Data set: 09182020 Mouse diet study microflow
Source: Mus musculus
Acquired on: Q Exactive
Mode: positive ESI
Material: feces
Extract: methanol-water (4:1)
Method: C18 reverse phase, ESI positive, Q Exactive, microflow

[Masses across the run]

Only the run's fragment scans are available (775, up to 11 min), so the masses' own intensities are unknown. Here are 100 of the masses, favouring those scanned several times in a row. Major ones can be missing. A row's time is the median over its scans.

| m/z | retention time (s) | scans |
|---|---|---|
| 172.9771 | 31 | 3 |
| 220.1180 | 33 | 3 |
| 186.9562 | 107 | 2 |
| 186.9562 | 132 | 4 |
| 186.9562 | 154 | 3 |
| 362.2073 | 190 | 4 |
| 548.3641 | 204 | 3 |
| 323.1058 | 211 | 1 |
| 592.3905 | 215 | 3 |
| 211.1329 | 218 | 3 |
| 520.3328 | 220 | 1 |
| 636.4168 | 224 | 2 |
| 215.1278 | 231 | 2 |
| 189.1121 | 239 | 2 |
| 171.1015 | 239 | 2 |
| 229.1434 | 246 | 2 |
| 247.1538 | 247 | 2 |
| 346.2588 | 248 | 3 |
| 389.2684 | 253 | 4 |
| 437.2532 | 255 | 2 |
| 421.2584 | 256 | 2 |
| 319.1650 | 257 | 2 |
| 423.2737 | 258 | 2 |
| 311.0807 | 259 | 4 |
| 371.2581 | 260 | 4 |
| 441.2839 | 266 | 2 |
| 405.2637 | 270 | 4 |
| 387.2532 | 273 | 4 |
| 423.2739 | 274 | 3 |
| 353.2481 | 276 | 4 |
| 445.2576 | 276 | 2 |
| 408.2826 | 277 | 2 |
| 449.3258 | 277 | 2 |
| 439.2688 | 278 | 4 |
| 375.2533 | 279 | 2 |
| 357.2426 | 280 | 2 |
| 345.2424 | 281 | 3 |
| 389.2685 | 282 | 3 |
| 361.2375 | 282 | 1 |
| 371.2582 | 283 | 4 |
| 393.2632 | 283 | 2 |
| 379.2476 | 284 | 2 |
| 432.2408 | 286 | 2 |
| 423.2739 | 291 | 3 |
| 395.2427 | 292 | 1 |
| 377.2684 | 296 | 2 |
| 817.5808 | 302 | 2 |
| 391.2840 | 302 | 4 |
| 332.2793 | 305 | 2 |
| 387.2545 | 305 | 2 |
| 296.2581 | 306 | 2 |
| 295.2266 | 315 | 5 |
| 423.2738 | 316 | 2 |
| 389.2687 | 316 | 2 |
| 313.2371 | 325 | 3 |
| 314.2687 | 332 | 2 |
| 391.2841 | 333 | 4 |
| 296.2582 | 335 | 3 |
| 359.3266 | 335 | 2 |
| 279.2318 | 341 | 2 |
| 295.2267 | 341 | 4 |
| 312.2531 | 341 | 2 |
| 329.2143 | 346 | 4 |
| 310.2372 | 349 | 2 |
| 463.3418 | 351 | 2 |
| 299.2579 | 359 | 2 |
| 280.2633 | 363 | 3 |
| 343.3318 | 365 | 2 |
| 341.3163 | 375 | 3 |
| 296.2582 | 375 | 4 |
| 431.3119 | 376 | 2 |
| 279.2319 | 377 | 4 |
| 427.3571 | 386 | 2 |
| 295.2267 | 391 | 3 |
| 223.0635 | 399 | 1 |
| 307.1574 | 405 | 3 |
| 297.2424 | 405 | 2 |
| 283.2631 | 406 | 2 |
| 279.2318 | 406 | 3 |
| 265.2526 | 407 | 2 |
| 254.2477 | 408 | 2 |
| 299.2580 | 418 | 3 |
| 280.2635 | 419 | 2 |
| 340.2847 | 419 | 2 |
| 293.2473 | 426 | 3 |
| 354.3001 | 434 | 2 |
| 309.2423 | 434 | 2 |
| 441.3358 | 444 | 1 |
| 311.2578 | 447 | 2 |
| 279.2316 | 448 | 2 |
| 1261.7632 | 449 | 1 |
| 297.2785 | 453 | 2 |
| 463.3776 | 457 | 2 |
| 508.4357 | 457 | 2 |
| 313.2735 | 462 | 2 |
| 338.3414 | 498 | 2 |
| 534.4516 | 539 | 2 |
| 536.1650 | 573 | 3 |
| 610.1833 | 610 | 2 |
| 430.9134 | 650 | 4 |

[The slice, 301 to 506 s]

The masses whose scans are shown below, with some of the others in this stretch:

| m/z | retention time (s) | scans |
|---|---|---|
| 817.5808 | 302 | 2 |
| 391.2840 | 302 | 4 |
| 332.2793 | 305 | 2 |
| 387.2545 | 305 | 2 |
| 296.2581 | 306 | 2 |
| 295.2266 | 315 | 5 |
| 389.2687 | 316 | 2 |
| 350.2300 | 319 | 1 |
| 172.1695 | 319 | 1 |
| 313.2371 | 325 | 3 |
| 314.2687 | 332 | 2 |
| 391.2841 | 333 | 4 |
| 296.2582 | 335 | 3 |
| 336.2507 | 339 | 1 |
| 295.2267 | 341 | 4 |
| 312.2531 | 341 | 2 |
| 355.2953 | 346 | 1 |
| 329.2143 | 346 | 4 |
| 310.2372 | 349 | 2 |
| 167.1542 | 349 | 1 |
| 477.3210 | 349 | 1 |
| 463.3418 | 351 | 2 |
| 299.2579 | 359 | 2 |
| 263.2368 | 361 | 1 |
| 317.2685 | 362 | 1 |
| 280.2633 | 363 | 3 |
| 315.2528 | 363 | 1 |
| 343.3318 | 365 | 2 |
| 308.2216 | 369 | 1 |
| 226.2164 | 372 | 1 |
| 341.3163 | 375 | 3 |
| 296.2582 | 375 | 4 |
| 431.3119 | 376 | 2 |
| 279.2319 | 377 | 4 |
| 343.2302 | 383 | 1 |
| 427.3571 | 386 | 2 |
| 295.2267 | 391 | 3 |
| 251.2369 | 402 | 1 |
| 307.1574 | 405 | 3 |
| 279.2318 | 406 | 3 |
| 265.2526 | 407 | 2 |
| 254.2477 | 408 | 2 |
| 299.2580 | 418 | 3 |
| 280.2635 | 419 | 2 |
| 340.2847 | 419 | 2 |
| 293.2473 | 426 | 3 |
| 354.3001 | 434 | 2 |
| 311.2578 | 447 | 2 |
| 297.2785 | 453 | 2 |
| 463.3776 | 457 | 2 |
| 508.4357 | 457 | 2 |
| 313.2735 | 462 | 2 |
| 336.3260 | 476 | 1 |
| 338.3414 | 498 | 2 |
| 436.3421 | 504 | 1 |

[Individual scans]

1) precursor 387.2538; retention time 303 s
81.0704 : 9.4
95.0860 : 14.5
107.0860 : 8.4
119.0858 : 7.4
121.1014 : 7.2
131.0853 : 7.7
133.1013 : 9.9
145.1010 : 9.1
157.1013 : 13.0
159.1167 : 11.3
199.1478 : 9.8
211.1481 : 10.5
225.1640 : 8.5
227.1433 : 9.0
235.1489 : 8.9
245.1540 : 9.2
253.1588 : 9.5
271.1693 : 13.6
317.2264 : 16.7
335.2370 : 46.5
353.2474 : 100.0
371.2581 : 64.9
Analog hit: 1beta-Hydroxycholic acid | CC(CCC(=O)O)C1CCC2C3C(O)CC4CC(O)CC(O)C4(C)C3CC(O)C12C | [M+H-2H2O]+ | delta -2.0157 | -H2. That gives C24H35O4+. Treat the relationship as a lead only.
Annotated peaks: m/z 107.0860 C8H11+; m/z 119.0858 C9H11+; m/z 131.0853 C10H11+; m/z 145.1010 C11H13+; m/z 157.1013 C12H13+; m/z 159.1167 C12H15+; m/z 199.1478 C15H19+; m/z 211.1481 C16H19+; m/z 225.1640 C17H21+; m/z 227.1433 C16H19O+; m/z 245.1540 C16H21O2+; m/z 253.1588 C18H21O+; m/z 271.1693 C18H23O2+

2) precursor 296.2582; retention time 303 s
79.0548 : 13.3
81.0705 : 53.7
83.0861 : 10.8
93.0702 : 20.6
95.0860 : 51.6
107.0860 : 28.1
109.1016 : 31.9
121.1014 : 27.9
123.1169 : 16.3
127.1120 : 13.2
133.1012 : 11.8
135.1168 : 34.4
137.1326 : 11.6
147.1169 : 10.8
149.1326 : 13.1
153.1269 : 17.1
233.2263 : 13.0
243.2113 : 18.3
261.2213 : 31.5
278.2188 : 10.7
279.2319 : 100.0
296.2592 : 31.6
Ion formula C18H34NO2+; adduct and structure open.
Annotated peaks: m/z 79.0548 C6H7+; m/z 81.0705 C6H9+; m/z 83.0861 C6H11+; m/z 93.0702 C7H9+; m/z 95.0860 C7H11+; m/z 107.0860 C8H11+; m/z 109.1016 C8H13+; m/z 123.1169 C9H15+; m/z 127.1120 C8H15O+; m/z 137.1326 C10H17+; m/z 149.1326 C11H17+; m/z 153.1269 C10H17O+; m/z 233.2263 C17H29+ loss of CH5NO2; m/z 243.2113 C18H27+ loss of 2 H2O + NH3; m/z 261.2213 C18H29O+ loss of H2O + NH3; m/z 279.2319 C18H31O2+ loss of NH3; m/z 296.2592 precursor

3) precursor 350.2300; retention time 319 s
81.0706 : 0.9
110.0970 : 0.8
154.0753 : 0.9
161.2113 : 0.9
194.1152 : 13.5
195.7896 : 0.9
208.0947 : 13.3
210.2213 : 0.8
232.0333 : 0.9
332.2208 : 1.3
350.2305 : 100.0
Candidate ion formulas, none certain: C18H33NNaO4+ 0.27. Fragments with one fitting formula: 110.0970 C7H12N+.

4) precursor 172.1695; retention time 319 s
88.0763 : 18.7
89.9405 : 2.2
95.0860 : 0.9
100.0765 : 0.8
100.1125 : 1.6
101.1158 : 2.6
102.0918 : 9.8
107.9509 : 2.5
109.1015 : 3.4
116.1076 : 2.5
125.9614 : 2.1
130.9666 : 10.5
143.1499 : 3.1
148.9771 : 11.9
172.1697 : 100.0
C10H22NO+; most likely C10H21NO as [M+H]+. No structure assigned.

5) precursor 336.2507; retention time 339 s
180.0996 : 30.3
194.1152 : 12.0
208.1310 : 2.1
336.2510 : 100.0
Ion formula C18H35NNaO3+; adduct and structure open. This ion alone may not settle the call.
Annotated peaks: m/z 180.0996 C8H15NNaO2+; m/z 194.1152 C9H17NNaO2+; m/z 208.1310 C10H19NNaO2+; m/z 336.2510 precursor

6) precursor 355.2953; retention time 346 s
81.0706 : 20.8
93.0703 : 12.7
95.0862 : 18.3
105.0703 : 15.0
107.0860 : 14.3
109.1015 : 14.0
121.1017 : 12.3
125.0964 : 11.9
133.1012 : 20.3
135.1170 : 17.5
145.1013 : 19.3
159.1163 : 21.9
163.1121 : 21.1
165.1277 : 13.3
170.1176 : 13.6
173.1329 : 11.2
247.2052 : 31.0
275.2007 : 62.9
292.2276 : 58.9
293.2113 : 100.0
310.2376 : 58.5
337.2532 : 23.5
Tentative composition C20H39N2O3+. This ion alone may not settle the call.
Annotated peaks: m/z 81.0706 C6H9+; m/z 93.0703 C7H9+; m/z 95.0862 C7H11+; m/z 105.0703 C8H9+; m/z 107.0860 C8H11+; m/z 109.1015 C8H13+; m/z 125.0964 C8H13O+; m/z 145.1013 C11H13+; m/z 159.1163 C12H15+; m/z 163.1121 C11H15O+; m/z 165.1277 C11H17O+; m/z 170.1176 C9H16NO2+; m/z 173.1329 C13H17+; m/z 292.2276 C18H30NO2+; m/z 310.2376 C18H32NO3+ loss of C2H7N

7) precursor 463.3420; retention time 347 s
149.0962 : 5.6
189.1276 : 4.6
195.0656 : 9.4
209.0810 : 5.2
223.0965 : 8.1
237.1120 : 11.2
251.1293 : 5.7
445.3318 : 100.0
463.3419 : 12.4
Ion formula C28H47O5+; adduct and structure open.
Annotated peaks: m/z 149.0962 C10H13O+; m/z 189.1276 C13H17O+; m/z 195.0656 C10H11O4+; m/z 209.0810 C11H13O4+; m/z 223.0965 C12H15O4+; m/z 237.1120 C13H17O4+; m/z 251.1293 C14H19O4+; m/z 445.3318 C28H45O4+ loss of H2O; m/z 463.3419 precursor

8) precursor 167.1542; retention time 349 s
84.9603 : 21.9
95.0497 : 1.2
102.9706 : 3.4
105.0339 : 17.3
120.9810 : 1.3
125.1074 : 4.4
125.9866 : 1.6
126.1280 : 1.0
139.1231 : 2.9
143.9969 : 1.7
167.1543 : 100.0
Tentative composition C10H19N2+. This spectrum alone may not be enough to confirm it.

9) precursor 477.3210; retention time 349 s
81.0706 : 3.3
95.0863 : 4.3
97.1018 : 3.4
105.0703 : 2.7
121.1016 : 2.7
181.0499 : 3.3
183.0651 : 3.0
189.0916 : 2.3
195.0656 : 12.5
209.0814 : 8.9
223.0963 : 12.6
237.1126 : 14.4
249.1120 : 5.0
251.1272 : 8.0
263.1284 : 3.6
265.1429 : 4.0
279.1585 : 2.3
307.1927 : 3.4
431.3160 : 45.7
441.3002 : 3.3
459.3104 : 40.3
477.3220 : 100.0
Ion formula C28H45O6+; adduct and structure open.
Annotated peaks: m/z 81.0706 C6H9+; m/z 95.0863 C7H11+; m/z 97.1018 C7H13+; m/z 105.0703 C8H9+; m/z 181.0499 C9H9O4+; m/z 183.0651 C9H11O4+; m/z 189.0916 C12H13O2+; m/z 195.0656 C10H11O4+; m/z 209.0814 C11H13O4+; m/z 223.0963 C12H15O4+; m/z 237.1126 C13H17O4+; m/z 249.1120 C14H17O4+; m/z 263.1284 C15H19O4+; m/z 431.3160 C27H43O4+ loss of CH2O2; m/z 441.3002 C28H41O4+ loss of 2 H2O; m/z 459.3104 C28H43O5+ loss of H2O; m/z 477.3220 precursor

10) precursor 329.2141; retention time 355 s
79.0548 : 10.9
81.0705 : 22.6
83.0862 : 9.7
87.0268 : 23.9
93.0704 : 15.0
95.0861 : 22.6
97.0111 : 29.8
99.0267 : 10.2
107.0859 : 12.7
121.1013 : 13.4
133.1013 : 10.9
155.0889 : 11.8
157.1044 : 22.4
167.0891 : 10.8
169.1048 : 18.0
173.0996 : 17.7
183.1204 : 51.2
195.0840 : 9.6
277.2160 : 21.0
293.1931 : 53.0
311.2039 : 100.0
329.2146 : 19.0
Ion formula C18H33O3S+; adduct and structure open.
Annotated peaks: m/z 79.0548 C6H7+; m/z 81.0705 C6H9+; m/z 83.0862 C6H11+; m/z 87.0268 C4H7S+; m/z 93.0704 C7H9+; m/z 95.0861 C7H11+; m/z 97.0111 C5H5S+; m/z 99.0267 C5H7S+; m/z 107.0859 C8H11+; m/z 155.0889 C9H15S+; m/z 157.1044 C9H17S+; m/z 167.0891 C10H15S+; m/z 169.1048 C10H17S+; m/z 173.0996 C9H17OS+; m/z 183.1204 C11H19S+; m/z 277.2160 C18H29O2+; m/z 293.1931 C18H29OS+ loss of 2 H2O; m/z 311.2039 C18H31O2S+ loss of H2O; m/z 329.2146 precursor

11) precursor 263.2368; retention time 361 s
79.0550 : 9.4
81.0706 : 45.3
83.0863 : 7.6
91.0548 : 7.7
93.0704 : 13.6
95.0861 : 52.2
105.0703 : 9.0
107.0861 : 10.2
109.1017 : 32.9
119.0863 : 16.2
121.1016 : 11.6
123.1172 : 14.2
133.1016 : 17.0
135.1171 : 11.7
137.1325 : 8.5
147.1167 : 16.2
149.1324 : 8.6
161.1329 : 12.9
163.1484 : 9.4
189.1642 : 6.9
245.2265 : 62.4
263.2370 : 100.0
A weak lead: FA 18:2, C18H32O2, [M+H-H2O]+.
Annotated peaks: m/z 79.0550 C6H7+; m/z 81.0706 C6H9+; m/z 83.0863 C6H11+; m/z 91.0548 C7H7+; m/z 93.0704 C7H9+; m/z 95.0861 C7H11+; m/z 105.0703 C8H9+; m/z 107.0861 C8H11+; m/z 109.1017 C8H13+; m/z 119.0863 C9H11+; m/z 123.1172 C9H15+; m/z 137.1325 C10H17+; m/z 149.1324 C11H17+; m/z 161.1329 C12H17+; m/z 163.1484 C12H19+; m/z 189.1642 C14H21+ loss of C4H10O; m/z 245.2265 C18H29+ loss of H2O; m/z 263.2370 precursor

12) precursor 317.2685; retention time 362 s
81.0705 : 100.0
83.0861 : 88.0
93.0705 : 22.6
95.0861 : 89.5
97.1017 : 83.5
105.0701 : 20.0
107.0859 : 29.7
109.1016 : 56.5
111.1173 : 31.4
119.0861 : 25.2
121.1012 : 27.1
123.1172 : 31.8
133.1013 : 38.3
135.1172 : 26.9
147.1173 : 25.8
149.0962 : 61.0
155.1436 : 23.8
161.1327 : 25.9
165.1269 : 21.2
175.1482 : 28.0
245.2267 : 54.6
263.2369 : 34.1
C18H37O4+; most likely C18H36O4 as [M+H]+. No structure assigned. Class: Fatty Acyls.
Annotated peaks: m/z 81.0705 C6H9+; m/z 83.0861 C6H11+; m/z 93.0705 C7H9+; m/z 95.0861 C7H11+; m/z 97.1017 C7H13+; m/z 105.0701 C8H9+; m/z 107.0859 C8H11+; m/z 109.1016 C8H13+; m/z 111.1173 C8H15+; m/z 119.0861 C9H11+; m/z 123.1172 C9H15+; m/z 149.0962 C10H13O+; m/z 155.1436 C10H19O+; m/z 161.1327 C12H17+; m/z 165.1269 C11H17O+; m/z 245.2267 C18H29+; m/z 263.2369 C18H31O+ loss of 3 H2O

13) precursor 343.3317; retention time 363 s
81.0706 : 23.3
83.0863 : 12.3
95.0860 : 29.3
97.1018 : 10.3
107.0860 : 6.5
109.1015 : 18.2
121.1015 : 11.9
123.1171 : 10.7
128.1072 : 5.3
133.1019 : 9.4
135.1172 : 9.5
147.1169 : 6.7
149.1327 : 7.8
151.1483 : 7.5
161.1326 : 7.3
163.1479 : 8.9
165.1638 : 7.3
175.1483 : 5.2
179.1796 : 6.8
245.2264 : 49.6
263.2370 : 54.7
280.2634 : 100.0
Candidate ion formulas, none certain: C20H43N2O2+ 0.36. Fragments with one fitting formula: 165.1638 C12H21+, 151.1483 C11H19+, 128.1072 C7H14NO+, 123.1171 C9H15+, 109.1015 C8H13+, 107.0860 C8H11+, 97.1018 C7H13+, 95.0860 C7H11+.

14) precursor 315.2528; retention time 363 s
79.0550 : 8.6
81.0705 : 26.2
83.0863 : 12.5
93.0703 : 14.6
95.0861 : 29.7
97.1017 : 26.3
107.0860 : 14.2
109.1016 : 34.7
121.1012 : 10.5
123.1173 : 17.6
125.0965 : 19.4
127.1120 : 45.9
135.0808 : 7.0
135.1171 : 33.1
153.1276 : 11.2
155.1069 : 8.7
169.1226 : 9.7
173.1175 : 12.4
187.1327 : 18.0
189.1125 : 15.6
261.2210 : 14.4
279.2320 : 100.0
A weak lead: FA 18:1;O2, C18H34O4, [M+H]+.
Annotated peaks: m/z 79.0550 C6H7+; m/z 81.0705 C6H9+; m/z 83.0863 C6H11+; m/z 93.0703 C7H9+; m/z 95.0861 C7H11+; m/z 97.1017 C7H13+; m/z 107.0860 C8H11+; m/z 109.1016 C8H13+; m/z 123.1173 C9H15+; m/z 125.0965 C8H13O+; m/z 127.1120 C8H15O+; m/z 135.0808 C9H11O+; m/z 153.1276 C10H17O+; m/z 155.1069 C9H15O2+; m/z 169.1226 C10H17O2+; m/z 173.1175 C9H17O3+; m/z 187.1327 C10H19O3+; m/z 189.1125 C9H17O4+; m/z 261.2210 C18H29O+ loss of 3 H2O; m/z 279.2320 C18H31O2+ loss of 2 H2O

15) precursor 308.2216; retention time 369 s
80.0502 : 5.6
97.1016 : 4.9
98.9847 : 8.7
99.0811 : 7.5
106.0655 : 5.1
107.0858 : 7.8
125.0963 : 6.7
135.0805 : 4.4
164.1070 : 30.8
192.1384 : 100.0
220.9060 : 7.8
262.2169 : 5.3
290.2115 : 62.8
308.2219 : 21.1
C18H30NO3+; most likely C18H29NO3 as [M+H]+. No structure assigned.
Annotated peaks: m/z 80.0502 C5H6N+; m/z 97.1016 C7H13+; m/z 99.0811 C6H11O+; m/z 106.0655 C7H8N+; m/z 107.0858 C8H11+; m/z 125.0963 C8H13O+; m/z 135.0805 C9H11O+; m/z 164.1070 C10H14NO+; m/z 192.1384 C12H18NO+; m/z 262.2169 C17H28NO+ loss of CH2O2; m/z 290.2115 C18H28NO2+ loss of H2O; m/z 308.2219 precursor
Possible structures for C18H29NO3 [M+H]+ (probability): CCCCCc1ccc(C(=O)CCCCCCCC(=O)O)[nH]1 (in silico) (0.18); other (0.82)

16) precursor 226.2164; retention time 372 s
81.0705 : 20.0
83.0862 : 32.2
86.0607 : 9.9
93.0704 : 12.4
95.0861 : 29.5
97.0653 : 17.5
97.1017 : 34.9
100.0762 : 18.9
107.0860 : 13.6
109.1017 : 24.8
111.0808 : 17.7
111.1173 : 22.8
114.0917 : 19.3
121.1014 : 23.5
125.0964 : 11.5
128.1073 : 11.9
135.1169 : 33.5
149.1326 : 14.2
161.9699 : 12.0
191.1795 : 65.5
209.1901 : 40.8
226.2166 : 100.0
Ion formula C14H28NO+; adduct and structure open. Class: Fatty Acyls.
Annotated peaks: m/z 81.0705 C6H9+; m/z 83.0862 C6H11+; m/z 86.0607 C4H8NO+; m/z 93.0704 C7H9+; m/z 95.0861 C7H11+; m/z 97.0653 C6H9O+; m/z 97.1017 C7H13+; m/z 100.0762 C5H10NO+; m/z 107.0860 C8H11+; m/z 109.1017 C8H13+; m/z 111.0808 C7H11O+; m/z 111.1173 C8H15+; m/z 114.0917 C6H12NO+; m/z 125.0964 C8H13O+; m/z 128.1073 C7H14NO+ loss of C7H14; m/z 149.1326 C11H17+; m/z 191.1795 C14H23+ loss of H2O + NH3; m/z 209.1901 C14H25O+ loss of NH3; m/z 226.2166 precursor

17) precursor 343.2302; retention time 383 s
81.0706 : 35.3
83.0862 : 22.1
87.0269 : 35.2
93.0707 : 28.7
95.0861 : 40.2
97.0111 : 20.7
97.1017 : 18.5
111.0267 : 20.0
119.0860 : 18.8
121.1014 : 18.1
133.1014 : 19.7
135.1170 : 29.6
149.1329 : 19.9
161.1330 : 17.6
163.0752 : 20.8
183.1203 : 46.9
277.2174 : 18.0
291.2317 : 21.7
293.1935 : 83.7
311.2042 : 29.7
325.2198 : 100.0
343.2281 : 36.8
Precursor ion composition C19H35O3S+; no structure assigned.
Annotated peaks: m/z 81.0706 C6H9+; m/z 83.0862 C6H11+; m/z 87.0269 C4H7S+; m/z 93.0707 C7H9+; m/z 95.0861 C7H11+; m/z 97.0111 C5H5S+; m/z 97.1017 C7H13+; m/z 111.0267 C6H7S+; m/z 119.0860 C9H11+; m/z 149.1329 C11H17+; m/z 161.1330 C12H17+; m/z 163.0752 C10H11O2+; m/z 183.1203 C11H19S+; m/z 277.2174 C18H29O2+; m/z 291.2317 C19H31O2+; m/z 293.1935 C18H29OS+; m/z 311.2042 C18H31O2S+ loss of CH4O; m/z 325.2198 C19H33O2S+ loss of H2O; m/z 343.2281 precursor

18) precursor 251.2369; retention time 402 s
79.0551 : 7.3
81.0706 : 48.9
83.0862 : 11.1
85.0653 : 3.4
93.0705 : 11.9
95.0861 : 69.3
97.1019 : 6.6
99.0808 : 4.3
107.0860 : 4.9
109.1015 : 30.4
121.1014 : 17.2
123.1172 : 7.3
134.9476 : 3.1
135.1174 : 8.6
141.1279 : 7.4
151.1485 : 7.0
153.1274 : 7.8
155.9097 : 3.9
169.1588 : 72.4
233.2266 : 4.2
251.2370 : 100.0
C17H31O+; most likely C17H30O as [M+H]+. No structure assigned. Class: Organooxygen compounds.
Annotated peaks: m/z 79.0551 C6H7+; m/z 81.0706 C6H9+; m/z 83.0862 C6H11+; m/z 85.0653 C5H9O+; m/z 93.0705 C7H9+; m/z 95.0861 C7H11+; m/z 97.1019 C7H13+; m/z 99.0808 C6H11O+; m/z 107.0860 C8H11+; m/z 109.1015 C8H13+; m/z 123.1172 C9H15+; m/z 141.1279 C9H17O+; m/z 151.1485 C11H19+; m/z 153.1274 C10H17O+ loss of C7H14; m/z 169.1588 C11H21O+ loss of C6H10; m/z 233.2266 C17H29+ loss of H2O; m/z 251.2370 precursor
Possible structures for C17H30O [M+H]+ (probability): CCCCCCCCC(=O)C=CC1CCCCC1 (in silico) (0.11); other (0.89)

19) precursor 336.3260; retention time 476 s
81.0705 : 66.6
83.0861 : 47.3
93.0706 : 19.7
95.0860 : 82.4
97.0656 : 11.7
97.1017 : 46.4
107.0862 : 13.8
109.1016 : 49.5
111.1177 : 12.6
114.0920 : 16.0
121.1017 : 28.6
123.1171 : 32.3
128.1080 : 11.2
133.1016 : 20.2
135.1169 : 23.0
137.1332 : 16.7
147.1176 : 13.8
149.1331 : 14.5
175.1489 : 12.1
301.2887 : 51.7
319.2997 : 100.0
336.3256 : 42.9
A weak lead: FA 22:2 amide, C22H41NO, [M+H]+.
Annotated peaks: m/z 81.0705 C6H9+; m/z 83.0861 C6H11+; m/z 93.0706 C7H9+; m/z 95.0860 C7H11+; m/z 97.0656 C6H9O+; m/z 97.1017 C7H13+; m/z 107.0862 C8H11+; m/z 109.1016 C8H13+; m/z 111.1177 C8H15+; m/z 114.0920 C6H12NO+; m/z 123.1171 C9H15+; m/z 128.1080 C7H14NO+; m/z 137.1332 C10H17+; m/z 149.1331 C11H17+; m/z 175.1489 C13H19+; m/z 301.2887 C22H37+ loss of H2O + NH3; m/z 319.2997 C22H39O+ loss of NH3; m/z 336.3256 precursor

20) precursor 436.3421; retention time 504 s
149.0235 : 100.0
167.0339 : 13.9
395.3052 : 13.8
C26H46NO4+; most likely C26H42O4 as [M+NH4]+. No structure assigned. Class: Benzene and substituted derivatives.
Annotated peaks: m/z 149.0235 C8H5O3+; m/z 167.0339 C8H7O4+
Possible structures for C26H42O4 [M+NH4]+ (probability): Diisononyl phthalate, CC(C)CCCCCCOC(=O)c1ccccc1C(=O)OCCCCCCC(C)C (0.26); Octyl decyl phthalate, CCCCCCCCCCOC(=O)c1ccccc1C(=O)OCCCCCCCC (0.06); Di(2,6-dimethyl-4-heptyl) phthalate, CC(C)CC(CC(C)C)OC(=O)c1ccccc1C(=O)OC(CC(C)C)CC(C)C (0.06); other (0.62)

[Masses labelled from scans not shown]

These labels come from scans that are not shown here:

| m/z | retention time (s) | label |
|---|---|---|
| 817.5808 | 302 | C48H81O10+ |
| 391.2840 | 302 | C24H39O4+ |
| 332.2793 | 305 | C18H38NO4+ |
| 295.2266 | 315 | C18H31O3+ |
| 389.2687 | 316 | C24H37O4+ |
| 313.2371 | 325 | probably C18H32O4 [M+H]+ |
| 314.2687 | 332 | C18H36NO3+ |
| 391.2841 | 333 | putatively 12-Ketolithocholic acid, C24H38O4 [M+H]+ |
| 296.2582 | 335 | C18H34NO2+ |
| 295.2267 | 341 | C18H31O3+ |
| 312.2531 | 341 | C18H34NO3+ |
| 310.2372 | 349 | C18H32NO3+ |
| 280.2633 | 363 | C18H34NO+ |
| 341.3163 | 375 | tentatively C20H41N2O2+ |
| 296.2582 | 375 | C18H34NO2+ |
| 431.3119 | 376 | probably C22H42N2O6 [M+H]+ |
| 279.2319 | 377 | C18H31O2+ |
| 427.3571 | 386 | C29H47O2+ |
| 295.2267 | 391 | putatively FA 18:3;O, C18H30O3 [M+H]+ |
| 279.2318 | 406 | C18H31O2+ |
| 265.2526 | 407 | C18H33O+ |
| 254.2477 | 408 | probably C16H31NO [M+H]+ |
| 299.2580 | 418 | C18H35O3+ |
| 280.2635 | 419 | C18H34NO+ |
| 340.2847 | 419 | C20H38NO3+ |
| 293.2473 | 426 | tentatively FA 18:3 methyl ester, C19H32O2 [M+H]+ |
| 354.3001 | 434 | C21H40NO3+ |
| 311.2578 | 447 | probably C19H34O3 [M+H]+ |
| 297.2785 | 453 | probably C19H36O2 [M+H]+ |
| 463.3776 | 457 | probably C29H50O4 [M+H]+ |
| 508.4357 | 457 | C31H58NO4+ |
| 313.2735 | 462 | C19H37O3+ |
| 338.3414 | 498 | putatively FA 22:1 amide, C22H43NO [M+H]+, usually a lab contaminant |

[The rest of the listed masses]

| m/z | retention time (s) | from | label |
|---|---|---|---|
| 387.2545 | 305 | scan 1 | C24H35O4+ |
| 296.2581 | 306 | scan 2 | C18H34NO2+ |
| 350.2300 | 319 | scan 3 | unknown |
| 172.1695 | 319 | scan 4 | probably C10H21NO [M+H]+ |
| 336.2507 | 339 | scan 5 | probably C18H35NNaO3+ |
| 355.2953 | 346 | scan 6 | tentatively C20H39N2O3+ |
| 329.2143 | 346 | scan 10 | C18H33O3S+ |
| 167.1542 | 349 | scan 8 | tentatively C10H19N2+ |
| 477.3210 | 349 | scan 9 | C28H45O6+ |
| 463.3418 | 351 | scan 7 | C28H47O5+ |
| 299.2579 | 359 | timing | probably [M+H-H2O]+ of the molecule that gives 317.2685 (C18H36O4) |
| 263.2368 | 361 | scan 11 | tentatively FA 18:2, C18H32O2 [M+H-H2O]+ |
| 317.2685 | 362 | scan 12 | probably C18H36O4 [M+H]+ |
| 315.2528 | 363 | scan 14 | tentatively FA 18:1;O2, C18H34O4 [M+H]+ |
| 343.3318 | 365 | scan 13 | unknown |
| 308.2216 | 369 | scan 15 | probably C18H29NO3 [M+H]+ |
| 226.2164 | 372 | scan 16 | C14H28NO+ |
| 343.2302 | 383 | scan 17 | C19H35O3S+ |
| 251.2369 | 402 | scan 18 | probably C17H30O [M+H]+ |
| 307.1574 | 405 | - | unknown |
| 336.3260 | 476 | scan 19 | tentatively FA 22:2 amide, C22H41NO [M+H]+, usually a lab contaminant |
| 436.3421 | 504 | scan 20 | probably C26H42O4 [M+NH4]+ |

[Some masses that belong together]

- At 362 s, 2 masses probably come from one molecule, C18H36O4: 317.2685 [M+H]+ and 299.2579 [M+H-H2O]+.